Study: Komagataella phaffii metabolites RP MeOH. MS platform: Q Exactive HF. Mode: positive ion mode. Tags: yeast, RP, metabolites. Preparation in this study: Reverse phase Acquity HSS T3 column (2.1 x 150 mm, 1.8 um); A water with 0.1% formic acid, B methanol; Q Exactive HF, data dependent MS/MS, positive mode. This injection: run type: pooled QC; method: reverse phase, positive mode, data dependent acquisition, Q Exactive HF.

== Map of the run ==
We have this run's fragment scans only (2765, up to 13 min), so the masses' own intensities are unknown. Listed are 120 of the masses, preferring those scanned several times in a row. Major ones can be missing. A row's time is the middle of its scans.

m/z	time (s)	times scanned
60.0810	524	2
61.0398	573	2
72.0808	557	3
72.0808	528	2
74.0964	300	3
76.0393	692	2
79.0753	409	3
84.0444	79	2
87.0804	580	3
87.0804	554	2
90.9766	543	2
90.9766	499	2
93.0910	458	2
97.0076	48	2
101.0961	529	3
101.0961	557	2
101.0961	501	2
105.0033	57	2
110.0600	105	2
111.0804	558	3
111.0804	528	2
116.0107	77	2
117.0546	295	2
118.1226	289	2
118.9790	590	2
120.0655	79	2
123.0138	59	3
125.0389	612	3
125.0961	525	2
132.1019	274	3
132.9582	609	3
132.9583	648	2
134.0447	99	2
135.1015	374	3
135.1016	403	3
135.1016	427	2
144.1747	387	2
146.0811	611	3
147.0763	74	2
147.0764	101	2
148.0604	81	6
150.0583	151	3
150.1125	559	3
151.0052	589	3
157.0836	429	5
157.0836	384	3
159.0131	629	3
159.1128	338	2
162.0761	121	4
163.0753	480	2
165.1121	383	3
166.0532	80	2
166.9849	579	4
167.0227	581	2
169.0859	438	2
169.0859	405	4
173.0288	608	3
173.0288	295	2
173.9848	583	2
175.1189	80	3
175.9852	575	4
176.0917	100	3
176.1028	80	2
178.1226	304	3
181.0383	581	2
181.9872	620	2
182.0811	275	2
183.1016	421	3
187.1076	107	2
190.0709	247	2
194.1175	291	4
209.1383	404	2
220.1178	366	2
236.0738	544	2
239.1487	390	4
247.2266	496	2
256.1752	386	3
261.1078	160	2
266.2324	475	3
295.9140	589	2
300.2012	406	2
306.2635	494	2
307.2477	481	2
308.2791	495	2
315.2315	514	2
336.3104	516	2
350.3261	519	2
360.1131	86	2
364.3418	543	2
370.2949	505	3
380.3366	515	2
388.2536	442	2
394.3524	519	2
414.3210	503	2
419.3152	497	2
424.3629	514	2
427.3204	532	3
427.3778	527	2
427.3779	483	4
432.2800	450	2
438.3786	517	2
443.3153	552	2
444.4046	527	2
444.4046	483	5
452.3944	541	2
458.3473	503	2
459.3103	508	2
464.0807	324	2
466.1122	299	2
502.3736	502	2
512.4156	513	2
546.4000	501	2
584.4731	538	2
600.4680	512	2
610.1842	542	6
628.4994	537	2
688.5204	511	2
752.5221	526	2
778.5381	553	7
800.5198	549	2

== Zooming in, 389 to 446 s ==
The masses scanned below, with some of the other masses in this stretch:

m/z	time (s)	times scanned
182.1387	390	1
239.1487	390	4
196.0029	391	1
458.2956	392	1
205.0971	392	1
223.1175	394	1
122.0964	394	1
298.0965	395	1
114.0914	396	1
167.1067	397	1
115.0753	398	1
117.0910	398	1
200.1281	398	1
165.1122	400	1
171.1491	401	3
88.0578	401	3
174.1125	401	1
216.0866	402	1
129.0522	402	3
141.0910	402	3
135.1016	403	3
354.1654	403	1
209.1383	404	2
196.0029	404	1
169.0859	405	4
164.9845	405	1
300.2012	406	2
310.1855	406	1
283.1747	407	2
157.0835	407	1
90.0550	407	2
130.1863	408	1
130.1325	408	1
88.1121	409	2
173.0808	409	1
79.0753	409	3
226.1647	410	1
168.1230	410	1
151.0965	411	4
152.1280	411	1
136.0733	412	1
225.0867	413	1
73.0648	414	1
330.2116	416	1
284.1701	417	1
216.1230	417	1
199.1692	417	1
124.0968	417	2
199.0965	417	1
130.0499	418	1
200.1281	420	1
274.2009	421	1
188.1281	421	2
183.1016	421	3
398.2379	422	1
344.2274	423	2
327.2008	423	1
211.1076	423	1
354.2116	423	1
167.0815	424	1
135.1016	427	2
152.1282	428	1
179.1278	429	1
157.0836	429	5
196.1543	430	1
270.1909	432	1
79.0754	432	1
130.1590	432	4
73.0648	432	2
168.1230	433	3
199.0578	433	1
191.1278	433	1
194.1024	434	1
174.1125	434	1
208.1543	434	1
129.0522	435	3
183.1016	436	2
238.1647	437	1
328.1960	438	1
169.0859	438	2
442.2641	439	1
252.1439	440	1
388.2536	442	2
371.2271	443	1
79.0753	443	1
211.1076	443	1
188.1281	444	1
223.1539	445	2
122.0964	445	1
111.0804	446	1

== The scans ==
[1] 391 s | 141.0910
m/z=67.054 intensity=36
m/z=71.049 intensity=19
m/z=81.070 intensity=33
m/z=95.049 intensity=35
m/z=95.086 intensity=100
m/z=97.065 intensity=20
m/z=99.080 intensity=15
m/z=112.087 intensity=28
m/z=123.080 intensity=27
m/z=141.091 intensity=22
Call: Ion formula C8H13O2+; adduct and structure open. Confidence 1.00.
Possible structures for C8H14O3 [M+H-H2O]+ (probability): 4-keto-n-caprylic acid, CCCCC(=O)CCC(=O)O 10%; not listed 90%
Fragment ions: 67.054 C5H7+ loss of C3H6O2; 71.049 C4H7O+ loss of C4H6O; 81.070 C6H9+ loss of C2H4O2; 95.049 C6H7O+ loss of C2H6O; 95.086 C7H11+ loss of CH2O2; 97.065 C6H9O+ loss of C2H4O; 99.080 C6H11O+ loss of C2H2O; 123.080 C8H11O+ loss of H2O; 141.091 precursor

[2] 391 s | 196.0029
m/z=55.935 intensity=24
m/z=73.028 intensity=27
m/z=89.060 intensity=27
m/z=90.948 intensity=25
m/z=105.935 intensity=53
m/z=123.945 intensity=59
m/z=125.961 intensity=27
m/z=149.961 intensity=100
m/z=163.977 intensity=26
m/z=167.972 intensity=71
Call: Likely inorganic or metal-containing ion. Confidence 0.80.

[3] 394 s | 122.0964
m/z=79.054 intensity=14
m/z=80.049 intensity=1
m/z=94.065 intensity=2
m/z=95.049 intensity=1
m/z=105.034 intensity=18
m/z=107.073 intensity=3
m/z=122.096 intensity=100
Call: Likely formula C8H11N ([M+H]+, ion C8H12N+). Confidence 0.98.
Possible structures for C8H11N [M+H]+ (probability): 2,4,6-Trimethylpyridine, Cc1cc(C)nc(C)c1 41%; 3,4-Dimethylaniline, Cc1ccc(N)cc1C 8%; 2,6-Xylidine, Cc1cccc(C)c1N 5%; not listed 46%
Fragment ions: 79.054 C6H7+ loss of C2H5N; 80.049 C5H6N+ loss of C3H6; 94.065 C6H8N+ loss of C2H4; 107.073 C7H9N+•; 122.096 precursor

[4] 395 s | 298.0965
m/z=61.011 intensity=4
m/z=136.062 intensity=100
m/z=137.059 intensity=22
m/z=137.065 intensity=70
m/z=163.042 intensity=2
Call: Likely 5'-methylthioadenosine, CSCC1OC(n2cnc3c(N)ncnc32)C(O)C1O (C11H15N5O3S, [M+H]+). Confidence 0.80. Class: 5'-deoxyribonucleosides.
Possible structures for C11H15N5O3S [M+H]+ (probability): 5'-methylthioadenosine, CSCC1OC(n2cnc3c(N)ncnc32)C(O)C1O 80%; CSCC1OCC(O)(n2cnc3c(N)ncnc32)C1O 3%; not listed 17%
Fragment ions: 61.011 C2H5S+; 136.062 C5H6N5+ protonated adenine; 137.059 C8H9O2+

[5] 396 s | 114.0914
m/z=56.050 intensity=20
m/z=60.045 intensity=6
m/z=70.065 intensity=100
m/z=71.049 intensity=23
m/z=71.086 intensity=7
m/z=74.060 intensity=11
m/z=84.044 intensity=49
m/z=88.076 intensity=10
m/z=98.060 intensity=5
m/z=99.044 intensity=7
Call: Ion formula C6H12NO+; adduct and structure open. Confidence 1.00.
Fragment ions: 56.050 C3H6N+ loss of C3H6O; 60.045 C2H6NO+ loss of C4H6; 70.065 C4H8N+ loss of C2H4O; 71.049 C4H7O+ loss of C2H5N; 71.086 C5H11+ loss of HNCO; 74.060 C3H8NO+ loss of C3H4; 84.044 C4H6NO+ loss of C2H6; 88.076 C4H10NO+ loss of C2H2; 98.060 C5H8NO+ loss of CH4

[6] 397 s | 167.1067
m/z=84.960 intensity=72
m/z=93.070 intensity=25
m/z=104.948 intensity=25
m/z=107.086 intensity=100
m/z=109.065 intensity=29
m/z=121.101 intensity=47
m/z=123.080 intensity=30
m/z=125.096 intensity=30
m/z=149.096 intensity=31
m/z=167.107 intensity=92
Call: Ion formula C10H15O2+; adduct and structure open. Confidence 1.00.
Fragment ions: 93.070 C7H9+ loss of C3H6O2; 107.086 C8H11+ loss of C2H4O2; 109.065 C7H9O+ loss of C3H6O; 121.101 C9H13+ loss of CH2O2; 123.080 C8H11O+ loss of C2H4O; 125.096 C8H13O+ loss of C2H2O; 149.096 C10H13O+ loss of H2O; 167.107 precursor

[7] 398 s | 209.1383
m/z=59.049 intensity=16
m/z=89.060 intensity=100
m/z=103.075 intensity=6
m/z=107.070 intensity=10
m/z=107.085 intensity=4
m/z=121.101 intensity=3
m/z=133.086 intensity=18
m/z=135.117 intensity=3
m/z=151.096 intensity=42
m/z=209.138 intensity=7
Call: Likely formula C9H20O5 ([M+H]+, ion C9H21O5+). Confidence 0.96. Class: Organooxygen compounds.
Fragment ions: 59.049 C3H7O+; 89.060 C4H9O2+; 103.075 C5H11O2+; 107.070 C4H11O3+; 133.086 C6H13O3+ loss of C3H8O2; 151.096 C6H15O4+ loss of C3H6O; 209.138 precursor

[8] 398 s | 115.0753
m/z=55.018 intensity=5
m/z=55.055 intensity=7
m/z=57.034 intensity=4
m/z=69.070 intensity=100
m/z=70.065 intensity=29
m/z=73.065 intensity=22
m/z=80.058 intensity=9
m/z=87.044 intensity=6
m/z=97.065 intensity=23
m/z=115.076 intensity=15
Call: Ion C6H11O2+; neutral C6H10O2, RDBE 2; structure open.
Fragment ions: 55.018 C3H3O+ loss of C3H8O; 55.055 C4H7+ loss of C2H4O2; 57.034 C3H5O+ loss of C3H6O; 69.070 C5H9+ loss of CH2O2; 73.065 C4H9O+ loss of C2H2O; 87.044 C4H7O2+ loss of C2H4; 97.065 C6H9O+ loss of H2O; 115.076 precursor

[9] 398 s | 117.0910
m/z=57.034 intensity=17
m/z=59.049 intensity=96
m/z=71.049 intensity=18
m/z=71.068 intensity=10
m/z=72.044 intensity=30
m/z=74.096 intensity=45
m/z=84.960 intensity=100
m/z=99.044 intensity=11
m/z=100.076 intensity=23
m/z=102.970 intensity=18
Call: Ion formula C6H13O2+; adduct and structure open. Much of the strong signal is not assigned to this ion.

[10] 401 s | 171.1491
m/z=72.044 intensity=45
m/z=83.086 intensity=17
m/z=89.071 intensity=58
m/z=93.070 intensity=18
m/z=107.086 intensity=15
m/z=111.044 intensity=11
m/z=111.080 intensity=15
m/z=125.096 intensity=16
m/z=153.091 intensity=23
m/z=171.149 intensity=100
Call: Tentatively 3-Cyclohexyl-1,1-dimethylurea, CN(C)C(=O)NC1CCCCC1 or a related isomer (C9H18N2O, [M+H]+). Confidence 0.54.
Possible structures for C9H18N2O [M+H]+ (probability): 3-Cyclohexyl-1,1-dimethylurea, CN(C)C(=O)NC1CCCCC1 18%; not listed 82%
Fragment ions: 72.044 C3H6NO+ loss of C6H13N; 83.086 C6H11+ loss of C3H8N2O; 89.071 C3H9N2O+ loss of C6H10; 93.070 C7H9+; 107.086 C8H11+; 111.080 C7H11O+ loss of C2H8N2; 125.096 C8H13O+ loss of CH6N2; 171.149 precursor

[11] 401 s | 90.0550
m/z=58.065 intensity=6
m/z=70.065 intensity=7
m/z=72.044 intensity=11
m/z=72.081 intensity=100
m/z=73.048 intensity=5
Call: Ion formula C3H8NO2+; adduct and structure open.

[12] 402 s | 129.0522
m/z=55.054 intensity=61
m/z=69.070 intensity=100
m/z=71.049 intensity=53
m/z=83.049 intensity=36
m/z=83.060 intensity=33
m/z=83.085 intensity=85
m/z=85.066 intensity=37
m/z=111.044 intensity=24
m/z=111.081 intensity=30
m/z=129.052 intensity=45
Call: Best ion formula, uncertain: C4H10NaO3+.

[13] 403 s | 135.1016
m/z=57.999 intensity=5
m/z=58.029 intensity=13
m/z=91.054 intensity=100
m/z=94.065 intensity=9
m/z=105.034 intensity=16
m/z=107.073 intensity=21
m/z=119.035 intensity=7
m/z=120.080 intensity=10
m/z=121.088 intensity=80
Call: Ion formula C6H15O3+; adduct and structure open. This scan alone may not settle the call. Much of the strong signal is not assigned to this ion.

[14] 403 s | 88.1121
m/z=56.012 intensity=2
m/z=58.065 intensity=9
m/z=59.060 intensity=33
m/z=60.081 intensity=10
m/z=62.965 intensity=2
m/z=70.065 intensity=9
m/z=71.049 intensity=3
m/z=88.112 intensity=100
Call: Likely formula C5H13N ([M+H]+, ion C5H14N+).

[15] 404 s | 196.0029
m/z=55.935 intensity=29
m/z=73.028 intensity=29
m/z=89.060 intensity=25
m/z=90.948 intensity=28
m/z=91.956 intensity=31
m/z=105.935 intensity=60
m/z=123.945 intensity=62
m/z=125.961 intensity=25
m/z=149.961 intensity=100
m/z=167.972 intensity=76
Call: Likely inorganic or metal-containing ion. Confidence 0.80.

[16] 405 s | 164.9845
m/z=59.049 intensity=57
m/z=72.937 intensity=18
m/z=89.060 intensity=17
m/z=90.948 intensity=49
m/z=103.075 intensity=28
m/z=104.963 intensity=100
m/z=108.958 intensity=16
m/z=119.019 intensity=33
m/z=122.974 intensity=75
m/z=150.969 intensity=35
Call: Probably not a sample metabolite as such: iron adduct ion, FeC3H9O4+. Confidence 0.97.

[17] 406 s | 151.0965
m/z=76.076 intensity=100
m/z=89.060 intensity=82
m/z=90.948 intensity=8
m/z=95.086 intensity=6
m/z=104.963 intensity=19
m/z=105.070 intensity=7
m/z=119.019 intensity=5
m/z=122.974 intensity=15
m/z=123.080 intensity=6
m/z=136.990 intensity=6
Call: Likely formula C6H14O4 ([M+H]+, ion C6H15O4+). Much of the strong signal is not assigned to this ion.

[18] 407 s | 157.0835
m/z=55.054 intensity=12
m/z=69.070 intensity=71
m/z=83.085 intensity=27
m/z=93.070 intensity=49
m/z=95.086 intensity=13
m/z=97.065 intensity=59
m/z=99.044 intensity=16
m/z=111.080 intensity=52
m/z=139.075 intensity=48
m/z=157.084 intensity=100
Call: Low-mass fragments fit 99.044 C5H7O2+.

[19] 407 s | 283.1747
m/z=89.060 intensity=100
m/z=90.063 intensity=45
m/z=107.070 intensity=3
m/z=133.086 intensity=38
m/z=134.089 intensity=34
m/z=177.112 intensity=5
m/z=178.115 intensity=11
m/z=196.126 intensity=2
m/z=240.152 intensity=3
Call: Likely Hexaethylene glycol, OCCOCCOCCOCCOCCOCCO (C12H26O7, [M+H]+). Confidence 0.88. Class: Organooxygen compounds.
Possible structures for C12H26O7 [M+H]+ (probability): Hexaethylene glycol, OCCOCCOCCOCCOCCOCCO 88%; not listed 12%
Fragment ions: 89.060 C4H9O2+ from *CCOCCO; 133.086 C6H13O3+ from *CCOCCOCCO; 177.112 C8H17O4+ from *CCOCCOCCOCCO

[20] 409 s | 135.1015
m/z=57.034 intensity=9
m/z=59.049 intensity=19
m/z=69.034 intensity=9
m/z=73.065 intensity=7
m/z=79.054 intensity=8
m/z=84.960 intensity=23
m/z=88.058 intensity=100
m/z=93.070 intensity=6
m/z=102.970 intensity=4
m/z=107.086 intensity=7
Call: Low-mass fragments fit 73.065 C4H9O+, 59.049 C3H7O+.

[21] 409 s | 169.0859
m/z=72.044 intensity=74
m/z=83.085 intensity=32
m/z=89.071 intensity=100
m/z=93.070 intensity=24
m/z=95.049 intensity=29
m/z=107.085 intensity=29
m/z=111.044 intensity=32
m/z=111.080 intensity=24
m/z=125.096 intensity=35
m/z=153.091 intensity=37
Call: Likely formula C9H12O3 ([M+H]+, ion C9H13O3+). Confidence 0.77.
Fragment ions: 83.085 C6H11+ loss of C3H2O3; 93.070 C7H9+ loss of C2H4O3; 95.049 C6H7O+ loss of C3H6O2; 107.085 C8H11+ loss of CH2O3; 111.044 C6H7O2+ loss of C3H6O; 111.080 C7H11O+ loss of C2H2O2; 125.096 C8H13O+ loss of CO2

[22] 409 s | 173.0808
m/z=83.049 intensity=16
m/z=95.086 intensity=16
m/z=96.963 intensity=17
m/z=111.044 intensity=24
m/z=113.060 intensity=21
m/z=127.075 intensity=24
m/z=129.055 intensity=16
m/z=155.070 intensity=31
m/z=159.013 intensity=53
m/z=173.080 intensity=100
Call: Ion formula C8H13O4+; adduct and structure open. Possibly formed in the source. Confidence 0.93.
Fragment ions: 83.049 C5H7O+ loss of C3H6O3; 95.086 C7H11+ loss of CH2O4; 111.044 C6H7O2+ loss of C2H6O2; 113.060 C6H9O2+ loss of C2H4O2; 127.075 C7H11O2+ loss of CH2O2; 129.055 C6H9O3+ loss of C2H4O; 155.070 C8H11O3+ loss of H2O; 173.080 precursor

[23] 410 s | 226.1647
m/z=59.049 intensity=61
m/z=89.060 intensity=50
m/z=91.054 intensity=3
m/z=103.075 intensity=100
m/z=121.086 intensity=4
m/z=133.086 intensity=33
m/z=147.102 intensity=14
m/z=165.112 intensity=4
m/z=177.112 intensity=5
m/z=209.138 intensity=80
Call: Tentatively COCCOCCOCCOCCO (C9H20O5, [M+NH4]+). Confidence 0.69. Class: Organooxygen compounds.
Possible structures for C9H20O5 [M+NH4]+ (probability): COCCOCCOCCOCCO 69%; not listed 31%
Fragment ions: 59.049 C3H7O+; 89.060 C4H9O2+; 103.075 C5H11O2+; 121.086 C5H13O3+; 133.086 C6H13O3+; 147.102 C7H15O3+; 165.112 C7H17O4+ loss of C2H7NO; 177.112 C8H17O4+; 209.138 C9H21O5+ loss of NH3

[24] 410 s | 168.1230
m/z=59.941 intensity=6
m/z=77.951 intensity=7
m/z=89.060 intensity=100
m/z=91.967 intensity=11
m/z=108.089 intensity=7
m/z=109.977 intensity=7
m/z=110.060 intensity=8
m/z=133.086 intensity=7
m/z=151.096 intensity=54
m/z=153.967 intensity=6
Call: Tentatively Triethylene glycol, OCCOCCOCCO (C6H14O4, [M+NH4]+). Confidence 0.51. Class: Organooxygen compounds.
Possible structures for C6H14O4 [M+NH4]+ (probability): Triethylene glycol, OCCOCCOCCO 51%; not listed 49%
Fragment ions: 89.060 C4H9O2+; 133.086 C6H13O3+ loss of H2O + NH3; 151.096 C6H15O4+ loss of NH3

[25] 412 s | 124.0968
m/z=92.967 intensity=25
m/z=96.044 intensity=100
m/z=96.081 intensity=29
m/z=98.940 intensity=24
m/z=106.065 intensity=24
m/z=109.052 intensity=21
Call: Unknown.

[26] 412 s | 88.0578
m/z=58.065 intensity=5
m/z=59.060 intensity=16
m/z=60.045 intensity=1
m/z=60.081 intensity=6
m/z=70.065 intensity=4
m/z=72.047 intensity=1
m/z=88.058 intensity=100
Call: Unknown.

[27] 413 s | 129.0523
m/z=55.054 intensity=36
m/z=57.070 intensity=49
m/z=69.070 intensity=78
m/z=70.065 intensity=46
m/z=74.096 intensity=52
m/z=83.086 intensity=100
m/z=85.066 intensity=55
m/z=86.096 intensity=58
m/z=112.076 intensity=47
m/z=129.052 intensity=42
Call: Low-mass fragments fit 57.070 C4H9+.

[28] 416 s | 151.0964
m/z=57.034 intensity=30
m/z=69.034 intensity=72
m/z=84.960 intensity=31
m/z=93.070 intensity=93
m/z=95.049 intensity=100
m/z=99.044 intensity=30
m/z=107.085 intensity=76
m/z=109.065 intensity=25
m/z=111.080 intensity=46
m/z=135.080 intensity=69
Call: Likely formula C6H14O4 ([M+H]+, ion C6H15O4+). Much of the strong signal is not assigned to this ion.

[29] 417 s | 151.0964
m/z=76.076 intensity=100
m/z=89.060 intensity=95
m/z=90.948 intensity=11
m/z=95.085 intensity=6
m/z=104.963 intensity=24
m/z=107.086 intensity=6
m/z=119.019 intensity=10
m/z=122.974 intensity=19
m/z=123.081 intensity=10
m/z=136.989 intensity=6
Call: Likely formula C6H14O4 ([M+H]+, ion C6H15O4+). Much of the strong signal is not assigned to this ion.

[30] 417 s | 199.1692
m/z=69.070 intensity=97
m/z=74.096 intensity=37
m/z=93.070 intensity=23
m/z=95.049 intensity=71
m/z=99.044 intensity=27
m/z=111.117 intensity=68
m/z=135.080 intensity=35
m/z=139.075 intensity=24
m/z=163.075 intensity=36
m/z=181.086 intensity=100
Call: Ion formula C12H23O2+; adduct and structure open. Confidence 1.00.
Fragment ions: 69.070 C5H9+; 93.070 C7H9+; 95.049 C6H7O+; 99.044 C5H7O2+; 111.117 C8H15+ loss of C4H8O2

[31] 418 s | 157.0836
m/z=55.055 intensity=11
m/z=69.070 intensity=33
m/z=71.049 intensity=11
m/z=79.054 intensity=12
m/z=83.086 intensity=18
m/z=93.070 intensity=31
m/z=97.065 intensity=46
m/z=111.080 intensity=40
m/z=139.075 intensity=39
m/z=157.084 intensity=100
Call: Unassigned.

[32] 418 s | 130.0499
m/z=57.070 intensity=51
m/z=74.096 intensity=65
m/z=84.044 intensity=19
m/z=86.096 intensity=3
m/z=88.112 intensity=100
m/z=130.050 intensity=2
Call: Likely formula C5H7NO3 ([M+H]+, ion C5H8NO3+).

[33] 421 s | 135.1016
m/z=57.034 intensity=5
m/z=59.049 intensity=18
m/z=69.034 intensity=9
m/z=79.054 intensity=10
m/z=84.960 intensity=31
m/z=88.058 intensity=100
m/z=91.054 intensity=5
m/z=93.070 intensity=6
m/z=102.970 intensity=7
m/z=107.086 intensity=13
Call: Likely formula C6H14O3 ([M+H]+, ion C6H15O3+). Much of the strong signal is not assigned to this ion.

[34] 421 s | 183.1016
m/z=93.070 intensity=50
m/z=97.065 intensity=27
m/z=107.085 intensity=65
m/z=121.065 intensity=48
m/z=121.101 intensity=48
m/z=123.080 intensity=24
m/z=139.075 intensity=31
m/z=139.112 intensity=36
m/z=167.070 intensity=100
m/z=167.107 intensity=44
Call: Likely formula C10H14O3 ([M+H]+, ion C10H15O3+). Confidence 0.76.
Fragment ions: 93.070 C7H9+ loss of C3H6O3; 97.065 C6H9O+ loss of C4H6O2; 107.085 C8H11+ loss of C2H4O3; 121.065 C8H9O+ loss of C2H6O2; 121.101 C9H13+ loss of CH2O3; 123.080 C8H11O+ loss of C2H4O2; 139.075 C8H11O2+ loss of C2H4O; 139.112 C9H15O+ loss of CO2; 167.070 C9H11O3+ loss of CH4

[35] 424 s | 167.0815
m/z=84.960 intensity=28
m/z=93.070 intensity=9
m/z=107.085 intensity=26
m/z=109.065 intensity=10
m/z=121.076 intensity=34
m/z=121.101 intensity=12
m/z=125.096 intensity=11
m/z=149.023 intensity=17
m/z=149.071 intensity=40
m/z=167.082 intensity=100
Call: Likely formula C8H10N2O2 ([M+H]+, ion C8H11N2O2+).

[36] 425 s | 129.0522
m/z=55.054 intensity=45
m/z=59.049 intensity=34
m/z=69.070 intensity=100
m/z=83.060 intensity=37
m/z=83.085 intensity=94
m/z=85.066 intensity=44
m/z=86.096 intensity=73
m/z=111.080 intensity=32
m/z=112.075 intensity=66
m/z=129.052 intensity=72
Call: Low-mass fragments fit 83.060 C4H7N2+, 59.049 C3H7O+.

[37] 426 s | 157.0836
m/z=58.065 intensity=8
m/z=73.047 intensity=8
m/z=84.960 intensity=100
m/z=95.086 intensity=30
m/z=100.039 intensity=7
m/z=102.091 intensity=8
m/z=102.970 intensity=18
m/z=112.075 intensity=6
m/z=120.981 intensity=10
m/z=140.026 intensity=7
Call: Appears at about the same time as scan 33, and the two masses fit one molecule, C6H14O3, as [M+H]+ there and [M+Na]+ here. The ion is then C6H14NaO3+.

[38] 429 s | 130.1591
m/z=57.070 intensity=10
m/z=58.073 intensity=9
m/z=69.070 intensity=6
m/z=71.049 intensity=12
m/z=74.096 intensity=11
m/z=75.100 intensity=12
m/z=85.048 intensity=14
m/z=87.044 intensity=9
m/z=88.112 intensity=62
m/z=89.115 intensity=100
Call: Ion formula C8H20N+; adduct and structure open. Much of the strong signal is not assigned to this ion.

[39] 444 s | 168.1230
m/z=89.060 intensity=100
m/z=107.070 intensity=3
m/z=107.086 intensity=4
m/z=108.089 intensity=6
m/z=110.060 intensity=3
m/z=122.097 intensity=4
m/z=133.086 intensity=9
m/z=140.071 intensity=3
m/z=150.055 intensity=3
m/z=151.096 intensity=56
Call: Tentatively Triethylene glycol, OCCOCCOCCO (C6H14O4, [M+NH4]+). Confidence 0.68. Class: Organooxygen compounds. This scan alone may not settle the call.
Possible structures for C6H14O4 [M+NH4]+ (probability): Triethylene glycol, OCCOCCOCCO 68%; not listed 32%
Fragment ions: 89.060 C4H9O2+; 133.086 C6H13O3+ loss of H2O + NH3; 151.096 C6H15O4+ loss of NH3

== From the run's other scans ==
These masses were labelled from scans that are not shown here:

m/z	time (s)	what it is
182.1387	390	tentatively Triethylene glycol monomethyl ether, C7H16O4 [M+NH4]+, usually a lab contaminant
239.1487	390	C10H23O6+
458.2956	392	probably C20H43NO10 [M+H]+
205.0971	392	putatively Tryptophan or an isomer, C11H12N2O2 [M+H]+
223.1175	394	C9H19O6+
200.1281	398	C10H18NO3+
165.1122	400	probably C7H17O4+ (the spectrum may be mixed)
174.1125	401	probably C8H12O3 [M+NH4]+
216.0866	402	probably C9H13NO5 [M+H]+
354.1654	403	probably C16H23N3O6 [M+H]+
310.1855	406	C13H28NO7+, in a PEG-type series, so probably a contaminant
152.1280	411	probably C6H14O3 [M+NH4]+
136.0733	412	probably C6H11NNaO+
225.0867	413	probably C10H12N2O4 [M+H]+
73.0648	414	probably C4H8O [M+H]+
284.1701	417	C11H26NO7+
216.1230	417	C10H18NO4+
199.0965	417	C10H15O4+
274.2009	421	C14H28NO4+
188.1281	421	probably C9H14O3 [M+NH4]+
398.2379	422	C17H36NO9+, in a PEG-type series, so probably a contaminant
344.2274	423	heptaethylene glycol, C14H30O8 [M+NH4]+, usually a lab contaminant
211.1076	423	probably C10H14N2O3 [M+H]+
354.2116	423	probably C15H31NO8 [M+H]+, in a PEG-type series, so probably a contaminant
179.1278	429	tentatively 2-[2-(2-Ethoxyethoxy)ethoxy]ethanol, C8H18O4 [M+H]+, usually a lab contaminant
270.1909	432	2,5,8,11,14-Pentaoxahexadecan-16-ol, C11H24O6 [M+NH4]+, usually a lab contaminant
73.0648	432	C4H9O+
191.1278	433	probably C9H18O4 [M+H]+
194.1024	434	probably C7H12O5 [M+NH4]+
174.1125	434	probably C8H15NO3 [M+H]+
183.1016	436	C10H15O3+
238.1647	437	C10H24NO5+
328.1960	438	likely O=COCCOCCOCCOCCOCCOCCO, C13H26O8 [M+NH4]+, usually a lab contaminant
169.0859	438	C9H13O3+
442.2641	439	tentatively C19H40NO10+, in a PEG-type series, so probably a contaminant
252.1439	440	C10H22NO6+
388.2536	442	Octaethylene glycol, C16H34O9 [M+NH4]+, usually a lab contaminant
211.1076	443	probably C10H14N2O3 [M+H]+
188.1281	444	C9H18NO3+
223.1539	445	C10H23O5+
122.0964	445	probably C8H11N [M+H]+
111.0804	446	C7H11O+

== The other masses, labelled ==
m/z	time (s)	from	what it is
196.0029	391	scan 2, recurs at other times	probably an inorganic or metal-containing ion (perhaps background, or a peak's tail)
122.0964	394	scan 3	probably C8H11N [M+H]+
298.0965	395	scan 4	likely 5'-methylthioadenosine, C11H15N5O3S [M+H]+
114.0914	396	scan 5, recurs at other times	C6H12NO+ (perhaps background, or a peak's tail)
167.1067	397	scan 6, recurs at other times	C10H15O2+ (perhaps background, or a peak's tail)
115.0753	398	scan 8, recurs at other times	C6H11O2+ (perhaps background, or a peak's tail)
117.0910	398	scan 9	probably C6H13O2+ (the spectrum may be mixed)
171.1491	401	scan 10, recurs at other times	tentatively 3-Cyclohexyl-1,1-dimethylurea or an isomer, C9H18N2O [M+H]+ (perhaps background, or a peak's tail)
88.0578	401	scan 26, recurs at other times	not assigned (perhaps background, or a peak's tail)
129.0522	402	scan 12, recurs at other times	tentatively C4H10NaO3+ (perhaps background, or a peak's tail)
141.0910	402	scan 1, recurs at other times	C8H13O2+ (perhaps background, or a peak's tail)
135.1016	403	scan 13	probably C6H15O3+ (the spectrum may be mixed)
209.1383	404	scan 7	probably C9H20O5 [M+H]+
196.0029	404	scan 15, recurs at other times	probably an inorganic or metal-containing ion (perhaps background, or a peak's tail)
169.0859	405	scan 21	probably C9H12O3 [M+H]+
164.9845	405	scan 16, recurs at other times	probably an iron adduct ion (perhaps background, or a peak's tail)
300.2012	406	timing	probably [M+NH4]+ of the molecule that gives 283.1747 (likely Hexaethylene glycol), usually a lab contaminant
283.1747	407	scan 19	likely Hexaethylene glycol, C12H26O7 [M+H]+, usually a lab contaminant
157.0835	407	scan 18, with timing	probably [M+Na]+ of the molecule that gives 152.1280 (C6H14O3)
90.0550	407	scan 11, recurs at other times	probably C3H8NO2+ (perhaps background, or a peak's tail)
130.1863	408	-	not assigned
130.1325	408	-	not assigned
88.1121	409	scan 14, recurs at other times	probably C5H13N [M+H]+ (perhaps background, or a peak's tail)
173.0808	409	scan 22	C8H13O4+
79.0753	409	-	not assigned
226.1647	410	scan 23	tentatively COCCOCCOCCOCCO, C9H20O5 [M+NH4]+, usually a lab contaminant
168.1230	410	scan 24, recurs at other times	tentatively Triethylene glycol, C6H14O4 [M+NH4]+, usually a lab contaminant (perhaps background, or a peak's tail)
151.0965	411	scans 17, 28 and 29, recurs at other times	probably C6H14O4 [M+H]+ (the spectrum may be mixed) (perhaps background, or a peak's tail)
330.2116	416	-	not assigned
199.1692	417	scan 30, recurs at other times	C12H23O2+ (perhaps background, or a peak's tail)
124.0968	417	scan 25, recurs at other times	not assigned (perhaps background, or a peak's tail)
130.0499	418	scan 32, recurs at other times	probably C5H7NO3 [M+H]+ (perhaps background, or a peak's tail)
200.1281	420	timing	probably [M+NH4]+ of the molecule that gives 183.1016 (C10H14O3)
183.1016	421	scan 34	probably C10H14O3 [M+H]+
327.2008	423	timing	probably [M+H]+ of the molecule that gives 344.2274 (heptaethylene glycol), usually a lab contaminant
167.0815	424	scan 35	probably C8H10N2O2 [M+H]+
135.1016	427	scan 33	probably C6H14O3 [M+H]+ (the spectrum may be mixed)
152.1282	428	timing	probably [M+NH4]+ of the molecule that gives 135.1016 (C6H14O3)
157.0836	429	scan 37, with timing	probably [M+Na]+ of the molecule that gives 135.1016 (C6H14O3)
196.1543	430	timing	probably [M+NH4]+ of the molecule that gives 179.1278 (tentatively 2-[2-(2-Ethoxyethoxy)ethoxy]ethanol), usually a lab contaminant
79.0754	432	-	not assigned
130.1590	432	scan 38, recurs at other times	probably C8H20N+ (the spectrum may be mixed) (perhaps background, or a peak's tail)
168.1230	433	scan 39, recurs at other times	tentatively Triethylene glycol, C6H14O4 [M+NH4]+, usually a lab contaminant (perhaps background, or a peak's tail)
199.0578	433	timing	probably [M+Na]+ of the molecule that gives 194.1024 (C7H12O5)
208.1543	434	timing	probably [M+NH4]+ of the molecule that gives 191.1278 (C9H18O4)
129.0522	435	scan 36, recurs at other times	not assigned (perhaps background, or a peak's tail)
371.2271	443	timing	probably [M+H]+ of the molecule that gives 388.2536 (Octaethylene glycol), usually a lab contaminant
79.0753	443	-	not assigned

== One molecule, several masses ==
- At 407 s, 2 masses probably come from one molecule, likely Hexaethylene glycol (C12H26O7), usually a lab contaminant: 283.1747 [M+H]+ and 300.2012 [M+NH4]+.
- At 411 s, 2 masses probably come from one molecule, C6H14O3: 152.1280 [M+NH4]+ and 157.0835 [M+Na]+.
- At 421 s, 2 masses probably come from one molecule, C10H14O3: 183.1016 [M+H]+ and 200.1281 [M+NH4]+.
- At 423 s, 2 masses probably come from one molecule, heptaethylene glycol (C14H30O8), usually a lab contaminant: 344.2274 [M+NH4]+ and 327.2008 [M+H]+.
- At 427 s, 3 masses probably come from one molecule, C6H14O3: 135.1016 [M+H]+, 157.0836 [M+Na]+ and 152.1282 [M+NH4]+.
- At 429 s, 2 masses probably come from one molecule, tentatively 2-[2-(2-Ethoxyethoxy)ethoxy]ethanol (C8H18O4), usually a lab contaminant: 179.1278 [M+H]+ and 196.1543 [M+NH4]+.
- At 433 s, 2 masses probably come from one molecule, C9H18O4: 191.1278 [M+H]+ and 208.1543 [M+NH4]+.
- At 434 s, 2 masses probably come from one molecule, C7H12O5: 194.1024 [M+NH4]+ and 199.0578 [M+Na]+.
- At 442 s, 2 masses probably come from one molecule, Octaethylene glycol (C16H34O9), usually a lab contaminant: 388.2536 [M+NH4]+ and 371.2271 [M+H]+.